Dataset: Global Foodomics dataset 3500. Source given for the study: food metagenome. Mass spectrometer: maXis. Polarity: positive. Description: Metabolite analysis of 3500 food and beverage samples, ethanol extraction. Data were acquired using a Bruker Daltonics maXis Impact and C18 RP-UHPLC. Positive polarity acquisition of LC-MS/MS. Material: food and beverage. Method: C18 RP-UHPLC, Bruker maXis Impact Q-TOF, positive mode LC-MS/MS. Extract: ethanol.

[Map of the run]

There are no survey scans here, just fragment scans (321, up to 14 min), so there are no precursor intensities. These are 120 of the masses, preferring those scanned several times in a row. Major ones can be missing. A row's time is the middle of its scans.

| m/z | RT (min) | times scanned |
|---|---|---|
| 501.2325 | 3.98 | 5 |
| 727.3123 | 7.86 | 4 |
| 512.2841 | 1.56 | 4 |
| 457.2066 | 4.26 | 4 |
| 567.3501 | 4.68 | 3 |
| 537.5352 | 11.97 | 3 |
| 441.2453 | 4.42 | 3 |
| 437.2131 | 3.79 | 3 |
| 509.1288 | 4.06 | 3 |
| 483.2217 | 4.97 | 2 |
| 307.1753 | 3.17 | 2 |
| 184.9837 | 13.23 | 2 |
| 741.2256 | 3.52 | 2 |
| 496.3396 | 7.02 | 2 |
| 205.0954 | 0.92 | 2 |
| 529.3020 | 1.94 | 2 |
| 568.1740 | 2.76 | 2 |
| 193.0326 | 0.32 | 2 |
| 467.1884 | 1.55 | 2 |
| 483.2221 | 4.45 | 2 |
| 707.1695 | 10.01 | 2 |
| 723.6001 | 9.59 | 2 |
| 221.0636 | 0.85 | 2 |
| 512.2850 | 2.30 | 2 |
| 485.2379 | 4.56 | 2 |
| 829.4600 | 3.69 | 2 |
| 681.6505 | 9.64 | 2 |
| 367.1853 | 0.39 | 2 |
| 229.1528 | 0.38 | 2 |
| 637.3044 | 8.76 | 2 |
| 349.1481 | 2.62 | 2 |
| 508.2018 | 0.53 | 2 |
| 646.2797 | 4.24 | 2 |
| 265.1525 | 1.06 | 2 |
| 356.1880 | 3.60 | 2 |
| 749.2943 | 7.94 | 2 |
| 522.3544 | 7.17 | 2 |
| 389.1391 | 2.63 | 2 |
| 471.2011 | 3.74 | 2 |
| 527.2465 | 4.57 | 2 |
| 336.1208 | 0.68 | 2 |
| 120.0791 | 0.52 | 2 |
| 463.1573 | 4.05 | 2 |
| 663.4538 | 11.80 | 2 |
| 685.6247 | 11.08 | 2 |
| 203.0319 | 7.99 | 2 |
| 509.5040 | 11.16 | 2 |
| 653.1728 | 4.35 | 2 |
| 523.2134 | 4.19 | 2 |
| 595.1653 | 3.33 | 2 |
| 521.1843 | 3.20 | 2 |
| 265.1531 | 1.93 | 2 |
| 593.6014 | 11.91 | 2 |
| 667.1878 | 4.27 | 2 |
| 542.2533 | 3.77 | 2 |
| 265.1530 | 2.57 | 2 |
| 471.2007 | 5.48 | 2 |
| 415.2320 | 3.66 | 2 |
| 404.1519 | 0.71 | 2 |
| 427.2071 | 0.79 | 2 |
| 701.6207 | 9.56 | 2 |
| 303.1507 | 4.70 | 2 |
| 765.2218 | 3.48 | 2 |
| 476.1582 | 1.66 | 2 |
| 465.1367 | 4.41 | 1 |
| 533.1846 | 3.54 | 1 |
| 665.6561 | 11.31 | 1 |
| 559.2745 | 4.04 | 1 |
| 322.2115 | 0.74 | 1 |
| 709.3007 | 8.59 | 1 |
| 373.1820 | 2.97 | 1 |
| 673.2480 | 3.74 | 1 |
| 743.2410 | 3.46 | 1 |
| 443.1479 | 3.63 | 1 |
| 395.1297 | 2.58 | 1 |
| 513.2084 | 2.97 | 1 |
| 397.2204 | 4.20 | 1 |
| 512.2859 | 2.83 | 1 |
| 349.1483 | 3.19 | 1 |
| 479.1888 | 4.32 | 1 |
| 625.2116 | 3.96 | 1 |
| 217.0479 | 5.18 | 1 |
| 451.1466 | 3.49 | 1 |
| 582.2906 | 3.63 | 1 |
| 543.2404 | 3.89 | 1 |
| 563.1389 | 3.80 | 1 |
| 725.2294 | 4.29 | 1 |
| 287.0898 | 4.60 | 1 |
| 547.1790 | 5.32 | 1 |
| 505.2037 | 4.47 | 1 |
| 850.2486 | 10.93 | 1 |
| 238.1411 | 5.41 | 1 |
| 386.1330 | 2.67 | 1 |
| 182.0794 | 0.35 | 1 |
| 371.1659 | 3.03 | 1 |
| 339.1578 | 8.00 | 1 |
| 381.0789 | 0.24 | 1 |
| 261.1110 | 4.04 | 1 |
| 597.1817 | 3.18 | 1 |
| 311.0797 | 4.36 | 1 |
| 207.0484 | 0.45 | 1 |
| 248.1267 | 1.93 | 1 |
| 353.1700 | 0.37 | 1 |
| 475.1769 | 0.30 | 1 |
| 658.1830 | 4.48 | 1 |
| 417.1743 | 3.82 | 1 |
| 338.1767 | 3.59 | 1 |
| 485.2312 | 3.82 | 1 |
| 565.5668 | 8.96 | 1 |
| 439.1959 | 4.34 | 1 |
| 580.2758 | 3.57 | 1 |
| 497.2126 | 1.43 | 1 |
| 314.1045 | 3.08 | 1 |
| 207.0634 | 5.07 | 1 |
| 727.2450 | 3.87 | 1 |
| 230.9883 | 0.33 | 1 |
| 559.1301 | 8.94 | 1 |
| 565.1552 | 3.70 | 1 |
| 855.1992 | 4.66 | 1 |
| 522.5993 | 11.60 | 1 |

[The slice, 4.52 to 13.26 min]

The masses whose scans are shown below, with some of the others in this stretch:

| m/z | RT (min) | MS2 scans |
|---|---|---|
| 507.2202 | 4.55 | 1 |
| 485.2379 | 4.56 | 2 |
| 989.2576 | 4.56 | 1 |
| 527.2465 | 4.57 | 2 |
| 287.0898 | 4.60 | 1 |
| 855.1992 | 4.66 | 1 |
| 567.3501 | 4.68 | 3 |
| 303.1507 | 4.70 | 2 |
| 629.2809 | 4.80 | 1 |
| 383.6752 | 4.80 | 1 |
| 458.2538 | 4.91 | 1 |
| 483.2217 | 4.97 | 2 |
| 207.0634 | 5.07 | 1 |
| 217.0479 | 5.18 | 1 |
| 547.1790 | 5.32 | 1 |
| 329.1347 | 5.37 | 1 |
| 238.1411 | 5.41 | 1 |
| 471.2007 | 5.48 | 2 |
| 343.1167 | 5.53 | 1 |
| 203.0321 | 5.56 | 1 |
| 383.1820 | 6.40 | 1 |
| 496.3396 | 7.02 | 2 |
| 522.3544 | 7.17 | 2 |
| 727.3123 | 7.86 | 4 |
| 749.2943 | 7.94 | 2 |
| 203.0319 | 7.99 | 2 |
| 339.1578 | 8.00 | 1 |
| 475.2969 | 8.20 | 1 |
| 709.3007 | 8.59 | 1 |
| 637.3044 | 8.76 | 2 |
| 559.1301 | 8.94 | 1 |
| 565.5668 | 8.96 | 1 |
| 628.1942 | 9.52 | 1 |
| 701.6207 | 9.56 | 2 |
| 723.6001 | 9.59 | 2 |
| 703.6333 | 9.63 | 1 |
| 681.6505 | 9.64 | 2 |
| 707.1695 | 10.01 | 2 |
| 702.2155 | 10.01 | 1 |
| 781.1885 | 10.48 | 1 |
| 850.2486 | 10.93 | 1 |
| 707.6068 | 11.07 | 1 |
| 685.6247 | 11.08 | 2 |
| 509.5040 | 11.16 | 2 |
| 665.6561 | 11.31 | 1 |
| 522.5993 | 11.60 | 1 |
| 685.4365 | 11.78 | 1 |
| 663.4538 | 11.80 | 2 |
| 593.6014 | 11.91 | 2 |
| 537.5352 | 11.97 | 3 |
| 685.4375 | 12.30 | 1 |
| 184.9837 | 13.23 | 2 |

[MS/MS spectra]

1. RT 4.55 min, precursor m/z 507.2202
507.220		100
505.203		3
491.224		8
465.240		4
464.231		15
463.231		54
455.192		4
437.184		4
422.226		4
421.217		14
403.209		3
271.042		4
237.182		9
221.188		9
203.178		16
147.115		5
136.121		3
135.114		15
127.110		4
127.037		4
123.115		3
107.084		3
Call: Likely formula C24H36O10 ([M+Na]+, ion C24H36NaO10+).

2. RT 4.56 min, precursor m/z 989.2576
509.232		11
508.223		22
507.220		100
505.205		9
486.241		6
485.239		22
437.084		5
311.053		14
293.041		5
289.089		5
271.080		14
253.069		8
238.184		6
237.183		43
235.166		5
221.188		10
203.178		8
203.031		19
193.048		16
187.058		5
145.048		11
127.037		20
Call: Best ion formula, uncertain: C45H49O25+. A better scan would help confirm this. Estimated probability 0.65.
Peaks:
485.239 C35H33O2+
311.053 C17H11O6+
293.041 C17H9O5+
289.089 C12H17O8+
271.080 C12H15O7+
253.069 C12H13O6+
237.183 C15H25O2+
235.166 C15H23O2+
221.188 C15H25O+
203.178 C15H23+
203.031 C11H7O4+
193.048 C10H9O4+
187.058 C8H11O5+
145.048 C6H9O4+
127.037 C6H7O3+

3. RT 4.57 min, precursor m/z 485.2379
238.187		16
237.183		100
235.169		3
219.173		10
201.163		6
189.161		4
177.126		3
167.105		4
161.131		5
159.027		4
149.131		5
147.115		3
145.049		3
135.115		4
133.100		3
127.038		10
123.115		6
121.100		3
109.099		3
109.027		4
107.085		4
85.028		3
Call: Appears at about the same time as scan 1, and together they fit one molecule, C24H36O10, as [M+Na]+ there and [M+H]+ here. The ion is then C24H37O10+.
Peaks:
237.183 C15H25O2+
219.173 C15H23O+
201.163 C15H21+
167.105 C10H15O2+
161.131 C12H17+
149.131 C11H17+
127.038 C6H7O3+
123.115 C9H15+
109.027 C6H5O2+

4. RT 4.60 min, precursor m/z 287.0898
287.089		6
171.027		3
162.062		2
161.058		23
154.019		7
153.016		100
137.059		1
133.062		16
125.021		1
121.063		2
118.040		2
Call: [M+H]+ of C16H14O5; best candidate, uncertain: isosakuranetin, COc1ccc(C2CC(=O)c3c(O)cc(O)cc3O2)cc1. Estimated probability 0.67.
Ranked candidates for C16H14O5 [M+H]+:
isosakuranetin, COc1ccc(C2CC(=O)c3c(O)cc(O)cc3O2)cc1 67%
something else 33%
Peaks:
287.089 C16H15O5+ (precursor)
161.058 C10H9O2+
153.016 C7H5O4+
133.062 C9H9O+

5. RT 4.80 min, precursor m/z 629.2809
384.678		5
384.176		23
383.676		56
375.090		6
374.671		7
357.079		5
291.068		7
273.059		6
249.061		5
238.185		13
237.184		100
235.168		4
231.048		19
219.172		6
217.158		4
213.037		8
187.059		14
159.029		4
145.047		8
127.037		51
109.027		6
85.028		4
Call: Likely formula C30H44O14 ([M+H]+, ion C30H45O14+). Estimated probability 0.82.
Peaks:
375.090 C15H19O11+
357.079 C15H17O10+
291.068 C11H15O9+
273.059 C11H13O8+
237.184 C15H25O2+
231.048 C9H11O7+
219.172 C15H23O+
217.158 C15H21O+
213.037 C9H9O6+
187.059 C8H11O5+
145.047 C6H9O4+
127.037 C6H7O3+
109.027 C6H5O2+

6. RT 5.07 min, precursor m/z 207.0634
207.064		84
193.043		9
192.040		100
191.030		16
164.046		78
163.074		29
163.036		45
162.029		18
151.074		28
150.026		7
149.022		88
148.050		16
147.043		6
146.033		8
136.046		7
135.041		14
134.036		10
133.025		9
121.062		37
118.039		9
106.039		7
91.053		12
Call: [M+H]+ of C11H10O4; best candidate, uncertain: Citropten, COc1cc(OC)c2ccc(=O)oc2c1. Estimated probability 0.56.
Ranked candidates for C11H10O4 [M+H]+:
Citropten, COc1cc(OC)c2ccc(=O)oc2c1 56%
something else 44%
Peaks:
207.064 C11H11O4+ (precursor)
191.030 C10H7O4+ (loss of CH4)
163.074 C10H11O2+ (loss of CO2)
163.036 C9H7O3+ (loss of C2H4O)
151.074 C9H11O2+ (loss of C2O2)
149.022 C8H5O3+ (loss of C3H6O)
147.043 C9H7O2+ (loss of C2H4O2)
135.041 C8H7O2+ (loss of C3H4O2)
121.062 C8H9O+ (loss of C3H2O3)
91.053 C7H7+

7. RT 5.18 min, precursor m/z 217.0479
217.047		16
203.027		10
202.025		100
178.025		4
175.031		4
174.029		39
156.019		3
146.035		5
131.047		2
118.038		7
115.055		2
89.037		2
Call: [M+H]+ of C12H8O4; probably Bergapten, COc1c2ccoc2cc2oc(=O)ccc12 or a near isomer. Estimated probability 0.75.
Ranked candidates for C12H8O4 [M+H]+:
Bergapten, COc1c2ccoc2cc2oc(=O)ccc12 46%
methoxsalen, COc1c2occc2cc2ccc(=O)oc12 6%
4-methoxyfuro[2,3-f]chromen-7-one, COc1cc2oc(=O)ccc2c2occc12 6%
something else 42%

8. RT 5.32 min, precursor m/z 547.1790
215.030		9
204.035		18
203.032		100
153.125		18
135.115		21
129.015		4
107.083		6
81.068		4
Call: [M+H]+ of C27H30O12; best candidate, uncertain: CC(=CCOc1c2ccoc2cc2oc(=O)ccc12)CCC(OC(=O)CC(O)(CC(=O)O)C(=O)O)C(C)(C)O. Estimated probability 0.65.
Ranked candidates for C27H30O12 [M+H]+:
CC(=CCOc1c2ccoc2cc2oc(=O)ccc12)CCC(OC(=O)CC(O)(CC(=O)O)C(=O)O)C(C)(C)O 65%
something else 35%
Peaks:
215.030 C12H7O4+
203.032 C11H7O4+
153.125 C10H17O+
135.115 C10H15+
107.083 C8H11+
81.068 C6H9+

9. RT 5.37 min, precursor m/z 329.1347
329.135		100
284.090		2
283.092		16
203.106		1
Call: Likely formula C17H22O5 ([M+Na]+, ion C17H22NaO5+). A better scan would help confirm this. Estimated probability 0.90.
Ranked candidates for C17H22O5 [M+Na]+:
CCOC(C)(C)C(O)Cc1c(OC)ccc2ccc(=O)oc12 32%
8-(2-ethoxy-3-hydroxy-3-methylbutyl)-7-methoxychromen-2-one, CCOC(Cc1c(OC)ccc2ccc(=O)oc12)C(C)(C)O 4%
something else 64%
Peaks:
329.135 C17H22NaO5+ (precursor)
283.092 C15H16NaO4+ (loss of C2H6O)
203.106 C13H15O2+

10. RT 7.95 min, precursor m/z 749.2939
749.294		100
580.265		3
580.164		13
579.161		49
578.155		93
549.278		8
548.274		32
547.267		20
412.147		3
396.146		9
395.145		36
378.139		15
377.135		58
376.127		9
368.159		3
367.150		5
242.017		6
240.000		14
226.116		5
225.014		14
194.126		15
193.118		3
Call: [M+Na]+ of C42H46O11; a weak lead is CC(=CCOc1c2c(cc3occc13)OC1(C=C2)OC(CCC(C)=CCOc2c3ccoc3cc3oc(=O)ccc23)C(C)(C)O1)CCC(O)C(C)(C)O or something close to it. Estimated probability 0.51.
Ranked candidates for C42H46O11 [M+Na]+:
CC(=CCOc1c2c(cc3occc13)OC1(C=C2)OC(CCC(C)=CCOc2c3ccoc3cc3oc(=O)ccc23)C(C)(C)O1)CCC(O)C(C)(C)O 37%
Paradisin A, CC(=CCOc1c2ccoc2cc2oc(=O)ccc12)CCC(OC(C)(C)C(O)CCC(C)=CCOc1c2ccoc2cc2oc(=O)ccc12)C(C)(C)O 19%
CC(=CCOc1c2c(cc3ccoc13)OC1(C=C2)OC(CCC(C)=CCOc2c3ccoc3cc3oc(=O)ccc23)C(C)(C)O1)CCC(O)C(C)(C)O 4%
something else 40%
Peaks:
749.294 C42H46NaO11+ (precursor)
547.267 C33H39O7+

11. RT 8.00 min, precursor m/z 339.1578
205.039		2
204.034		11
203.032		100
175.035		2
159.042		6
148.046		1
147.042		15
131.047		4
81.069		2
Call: [M+H]+ of C21H22O4, probably Bergamottin, CC(C)=CCCC(C)=CCOc1c2ccoc2cc2oc(=O)ccc12. Estimated probability 0.72.
Ranked candidates for C21H22O4 [M+H]+:
Bergamottin, CC(C)=CCCC(C)=CCOc1c2ccoc2cc2oc(=O)ccc12 72%
something else 28%
Peaks:
203.032 C11H7O4+ (*Oc1c2ccoc2cc2oc(=O)ccc12)
159.042 C10H7O2+
147.042 C9H7O2+
131.047 C9H7O+

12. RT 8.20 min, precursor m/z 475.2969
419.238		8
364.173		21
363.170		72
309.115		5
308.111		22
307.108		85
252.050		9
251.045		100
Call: Likely formula C28H43O4P ([M+H]+, ion C28H44O4P+). Estimated probability 0.90.
Peaks:
363.170 C20H28O4P+
307.108 C16H20O4P+

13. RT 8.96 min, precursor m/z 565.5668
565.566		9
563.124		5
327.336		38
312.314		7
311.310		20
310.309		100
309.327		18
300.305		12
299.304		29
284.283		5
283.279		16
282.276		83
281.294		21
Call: [M+H]+ of C36H72N2O2; a weak lead is N-[2-(hexadecanoylamino)ethyl]octadecanamide, CCCCCCCCCCCCCCCCCC(=O)NCCNC(=O)CCCCCCCCCCCCCCC or something close to it. Estimated probability 0.52.
Ranked candidates for C36H72N2O2 [M+H]+:
N-[2-(hexadecanoylamino)ethyl]octadecanamide, CCCCCCCCCCCCCCCCCC(=O)NCCNC(=O)CCCCCCCCCCCCCCC 43%
something else 57%
Peaks:
565.566 C36H73N2O2+ (precursor)
327.336 C20H43N2O+
310.309 C20H40NO+
299.304 C18H39N2O+
282.276 C18H36NO+
281.294 C18H37N2+

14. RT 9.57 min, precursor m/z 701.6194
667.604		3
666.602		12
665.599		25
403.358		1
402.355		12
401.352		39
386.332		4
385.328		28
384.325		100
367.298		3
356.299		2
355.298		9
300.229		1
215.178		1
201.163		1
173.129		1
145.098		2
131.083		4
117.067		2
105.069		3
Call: Best ion formula, uncertain: C44H81N2O4+. Estimated probability 0.67.
Ranked candidates for C44H80N2O4 [M+H]+:
CCCCCCC(O)CCCCCCCCCCC(=O)NCc1cccc(CNC(=O)CCCCCCCCCCC(O)CCCCCC)c1 28%
CCCCCCC(O)CCCCCCCCCCC(=O)NCc1ccc(CNC(=O)CCCCCCCCCCC(O)CCCCCC)cc1 17%
CCCCCCCC(O)CCCCCCCCCC(=O)NCc1cccc(CNC(=O)CCCCCCCCCC(O)CCCCCCC)c1 3%
something else 52%
Peaks:
401.352 C26H45N2O+
384.325 C26H42NO+
355.298 C25H39O+

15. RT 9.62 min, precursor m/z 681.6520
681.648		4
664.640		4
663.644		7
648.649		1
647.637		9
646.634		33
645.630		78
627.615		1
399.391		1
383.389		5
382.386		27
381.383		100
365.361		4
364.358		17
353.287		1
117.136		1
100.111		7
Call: [M+H]+ of C42H84N2O4; a weak lead is CCCCCCC(O)CCCCCCCCCCC(=O)NCCCCCCNC(=O)CCCCCCCCCCC(O)CCCCCC or something close to it. Estimated probability 0.51.
Peaks:
681.648 C42H85N2O4+ (precursor)
381.383 C24H49N2O+
364.358 C24H46NO+
100.111 C6H14N+

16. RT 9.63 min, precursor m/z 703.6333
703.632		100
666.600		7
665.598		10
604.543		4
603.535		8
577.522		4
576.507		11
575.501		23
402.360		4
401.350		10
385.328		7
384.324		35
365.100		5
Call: Comes out with scan 15, and together they fit one molecule, C42H84N2O4, as [M+H]+ there and [M+Na]+ here. Without that clue: [M+H]+ of C44H82N2O4; a weak lead is CCCCCCCCC=CCCCCCCCC(=O)OCC(CN1CCN(C)CC1)OC(=O)CCCCCCCC=CCCCCCCCC or something close to it. A better scan would help confirm this. Estimated probability 0.55.
Peaks:
703.632 C44H83N2O4+ (precursor)
604.543 C42H70NO+
575.501 C37H67O4+
401.350 C26H45N2O+
384.324 C26H42NO+

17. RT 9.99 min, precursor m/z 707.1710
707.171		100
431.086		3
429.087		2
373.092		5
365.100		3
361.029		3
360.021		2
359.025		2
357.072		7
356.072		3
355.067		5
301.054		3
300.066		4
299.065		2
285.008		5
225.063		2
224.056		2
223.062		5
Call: Reads as siloxane background ion. A better scan would help confirm this. Estimated probability 0.92.

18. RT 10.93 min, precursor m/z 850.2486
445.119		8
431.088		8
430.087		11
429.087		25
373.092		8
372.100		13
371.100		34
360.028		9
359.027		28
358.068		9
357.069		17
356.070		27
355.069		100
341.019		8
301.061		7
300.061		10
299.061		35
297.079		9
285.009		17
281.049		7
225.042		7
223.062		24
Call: Reads as siloxane background ion. Estimated probability 0.95.

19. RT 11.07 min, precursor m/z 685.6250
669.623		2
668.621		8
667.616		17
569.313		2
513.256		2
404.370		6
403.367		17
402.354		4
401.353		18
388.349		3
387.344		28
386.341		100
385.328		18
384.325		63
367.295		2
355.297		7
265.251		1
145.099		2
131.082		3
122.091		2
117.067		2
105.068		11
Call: Best ion formula, uncertain: C44H81N2O3+. Estimated probability 0.59.
Ranked candidates for C44H80N2O3 [M+H]+:
CCCCCCCCCCCCCCCCCC(=O)NCc1cccc(CNC(=O)CCCCCCCCCCC(O)CCCCCC)c1 26%
something else 74%
Peaks:
403.367 C26H47N2O+
386.341 C26H44NO+
384.325 C26H42NO+
355.297 C25H39O+
105.068 C8H9+

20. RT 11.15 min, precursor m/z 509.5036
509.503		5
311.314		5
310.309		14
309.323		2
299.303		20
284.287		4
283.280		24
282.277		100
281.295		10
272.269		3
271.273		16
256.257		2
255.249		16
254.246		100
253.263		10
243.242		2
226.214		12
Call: [M+H]+ of C32H64N2O2; a weak lead is N-[2-(tetradecanoylamino)ethyl]hexadecanamide, CCCCCCCCCCCCCCCC(=O)NCCNC(=O)CCCCCCCCCCCCC or something close to it. Estimated probability 0.50.
Peaks:
509.503 C32H65N2O2+ (precursor)
310.309 C20H40NO+
299.303 C18H39N2O+
282.277 C18H36NO+
281.295 C18H37N2+
271.273 C16H35N2O+
254.246 C16H32NO+
253.263 C16H33N2+
226.214 C14H28NO+

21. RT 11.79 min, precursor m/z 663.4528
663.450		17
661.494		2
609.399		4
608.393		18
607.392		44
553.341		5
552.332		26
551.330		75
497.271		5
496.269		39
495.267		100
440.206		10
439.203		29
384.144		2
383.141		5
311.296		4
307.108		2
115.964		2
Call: [M+H]+ of C42H63O4P, probably Tris(2,4-di-tert-butylphenyl)phosphate, CC(C)(C)c1ccc(OP(=O)(Oc2ccc(C(C)(C)C)cc2C(C)(C)C)Oc2ccc(C(C)(C)C)cc2C(C)(C)C)c(C(C)(C)C)c1.

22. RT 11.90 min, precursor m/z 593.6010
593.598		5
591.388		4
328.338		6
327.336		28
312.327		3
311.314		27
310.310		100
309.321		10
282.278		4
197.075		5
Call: [M+H]+ of C38H76N2O2; probably CCCCCCCCCCCCCCCCCC(=O)NCCNC(=O)CCCCCCCCCCCCCCCCC or a near isomer. Estimated probability 0.75.
Peaks:
593.598 C38H77N2O2+ (precursor)
327.336 C20H43N2O+
310.310 C20H40NO+
309.321 C20H41N2+

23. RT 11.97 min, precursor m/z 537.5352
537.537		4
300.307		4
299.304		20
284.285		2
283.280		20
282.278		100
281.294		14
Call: [M+H]+ of C34H68N2O2; a weak lead is N-[2-(hexadecanoylamino)ethyl]hexadecanamide, CCCCCCCCCCCCCCCC(=O)NCCNC(=O)CCCCCCCCCCCCCCC or something close to it. Estimated probability 0.68.
Peaks:
299.304 C18H39N2O+
282.278 C18H36NO+
281.294 C18H37N2+

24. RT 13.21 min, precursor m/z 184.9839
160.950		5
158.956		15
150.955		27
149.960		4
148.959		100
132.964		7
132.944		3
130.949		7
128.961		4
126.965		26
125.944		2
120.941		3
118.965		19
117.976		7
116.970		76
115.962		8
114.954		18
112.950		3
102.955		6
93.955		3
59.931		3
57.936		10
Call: Reads as inorganic or metal-containing ion. Estimated probability 0.80.

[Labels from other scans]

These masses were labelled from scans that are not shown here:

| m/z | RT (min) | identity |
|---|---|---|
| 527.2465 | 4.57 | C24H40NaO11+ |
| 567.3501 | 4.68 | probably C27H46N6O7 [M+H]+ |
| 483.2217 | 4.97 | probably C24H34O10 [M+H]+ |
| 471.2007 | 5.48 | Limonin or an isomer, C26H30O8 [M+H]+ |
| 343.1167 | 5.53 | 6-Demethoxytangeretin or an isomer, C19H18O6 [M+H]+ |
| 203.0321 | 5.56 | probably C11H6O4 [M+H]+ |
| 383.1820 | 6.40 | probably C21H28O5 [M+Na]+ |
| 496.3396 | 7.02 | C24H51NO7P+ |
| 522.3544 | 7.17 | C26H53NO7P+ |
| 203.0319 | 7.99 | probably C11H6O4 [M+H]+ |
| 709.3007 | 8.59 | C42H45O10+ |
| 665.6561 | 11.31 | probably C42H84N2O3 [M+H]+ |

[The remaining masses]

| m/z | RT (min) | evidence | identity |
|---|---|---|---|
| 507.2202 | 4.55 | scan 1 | probably C24H36O10 [M+Na]+ |
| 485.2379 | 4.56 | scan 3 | C24H37O10+ |
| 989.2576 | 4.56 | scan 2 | tentatively C45H49O25+ |
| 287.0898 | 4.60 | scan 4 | tentatively isosakuranetin, C16H14O5 [M+H]+ |
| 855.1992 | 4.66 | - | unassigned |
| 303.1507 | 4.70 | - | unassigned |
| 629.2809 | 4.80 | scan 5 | probably C30H44O14 [M+H]+ |
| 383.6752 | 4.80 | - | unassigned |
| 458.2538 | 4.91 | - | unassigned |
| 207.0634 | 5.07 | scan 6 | tentatively Citropten, C11H10O4 [M+H]+ |
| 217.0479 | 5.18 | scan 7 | likely Bergapten or an isomer, C12H8O4 [M+H]+ |
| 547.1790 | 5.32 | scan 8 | tentatively CC(=CCOc1c2ccoc2cc2oc(=O)ccc12)CCC(OC(=O)CC(O)(CC(=O)O)C(=O)O)C(C)(C)O, C27H30O12 [M+H]+ |
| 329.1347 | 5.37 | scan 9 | probably C17H22O5 [M+Na]+ |
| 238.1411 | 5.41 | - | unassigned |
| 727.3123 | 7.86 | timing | probably [M+H]+ of the molecule that gives 749.2943 (C42H46O11) |
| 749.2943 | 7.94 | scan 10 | tentatively CC(=CCOc1c2c(cc3occc13)OC1(C=C2)OC(CCC(C)=CCOc2c3ccoc3cc3oc(=O)ccc23)C(C)(C)O1)CCC(O)C(C)(C)O or an isomer, C42H46O11 [M+Na]+ |
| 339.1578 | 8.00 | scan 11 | likely Bergamottin, C21H22O4 [M+H]+ |
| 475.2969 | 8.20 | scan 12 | probably C28H43O4P [M+H]+ |
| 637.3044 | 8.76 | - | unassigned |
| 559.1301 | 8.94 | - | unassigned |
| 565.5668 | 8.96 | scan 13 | tentatively N-[2-(hexadecanoylamino)ethyl]octadecanamide or an isomer, C36H72N2O2 [M+H]+, usually a lab contaminant |
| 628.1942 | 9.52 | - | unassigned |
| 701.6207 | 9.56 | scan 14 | tentatively C44H81N2O4+ |
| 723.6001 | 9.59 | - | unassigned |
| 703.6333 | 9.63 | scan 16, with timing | tentatively CCCCCCCCC=CCCCCCCCC(=O)OCC(CN1CCN(C)CC1)OC(=O)CCCCCCCC=CCCCCCCCC or an isomer, C44H82N2O4 [M+H]+, though it may just be [M+Na]+ of the molecule that gives 681.6505 (C42H84N2O4), usually a lab contaminant |
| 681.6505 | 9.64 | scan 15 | tentatively CCCCCCC(O)CCCCCCCCCCC(=O)NCCCCCCNC(=O)CCCCCCCCCCC(O)CCCCCC or an isomer, C42H84N2O4 [M+H]+, usually a lab contaminant |
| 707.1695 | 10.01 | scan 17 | probably a siloxane background ion |
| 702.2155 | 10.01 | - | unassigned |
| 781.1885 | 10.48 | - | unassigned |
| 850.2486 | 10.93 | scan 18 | probably a siloxane background ion |
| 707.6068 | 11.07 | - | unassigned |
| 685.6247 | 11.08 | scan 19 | tentatively C44H81N2O3+ |
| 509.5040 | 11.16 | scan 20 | tentatively N-[2-(tetradecanoylamino)ethyl]hexadecanamide or an isomer, C32H64N2O2 [M+H]+, usually a lab contaminant |
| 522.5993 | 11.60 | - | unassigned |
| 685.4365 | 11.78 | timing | probably [M+Na]+ of the molecule that gives 663.4538 (likely Tris(2,4-di-tert-butylphenyl)phosphate), usually a lab contaminant |
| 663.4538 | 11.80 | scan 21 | likely Tris(2,4-di-tert-butylphenyl)phosphate, C42H63O4P [M+H]+, usually a lab contaminant |
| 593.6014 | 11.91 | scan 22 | likely CCCCCCCCCCCCCCCCCC(=O)NCCNC(=O)CCCCCCCCCCCCCCCCC or an isomer, C38H76N2O2 [M+H]+, usually a lab contaminant |
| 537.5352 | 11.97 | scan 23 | tentatively N-[2-(hexadecanoylamino)ethyl]hexadecanamide or an isomer, C34H68N2O2 [M+H]+, usually a lab contaminant |
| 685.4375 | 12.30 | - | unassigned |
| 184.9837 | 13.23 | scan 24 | probably an inorganic or metal-containing ion |

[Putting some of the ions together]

- At 7.94 min, 2 masses probably come from one molecule, tentatively CC(=CCOc1c2c(cc3occc13)OC1(C=C2)OC(CCC(C)=CCOc2c3ccoc3cc3oc(=O)ccc23)C(C)(C)O1)CCC(O)C(C)(C)O or an isomer (C42H46O11): 749.2943 [M+Na]+ and 727.3123 [M+H]+.
- At 11.80 min, 2 masses probably come from one molecule, likely Tris(2,4-di-tert-butylphenyl)phosphate (C42H63O4P), usually a lab contaminant: 663.4538 [M+H]+ and 685.4365 [M+Na]+.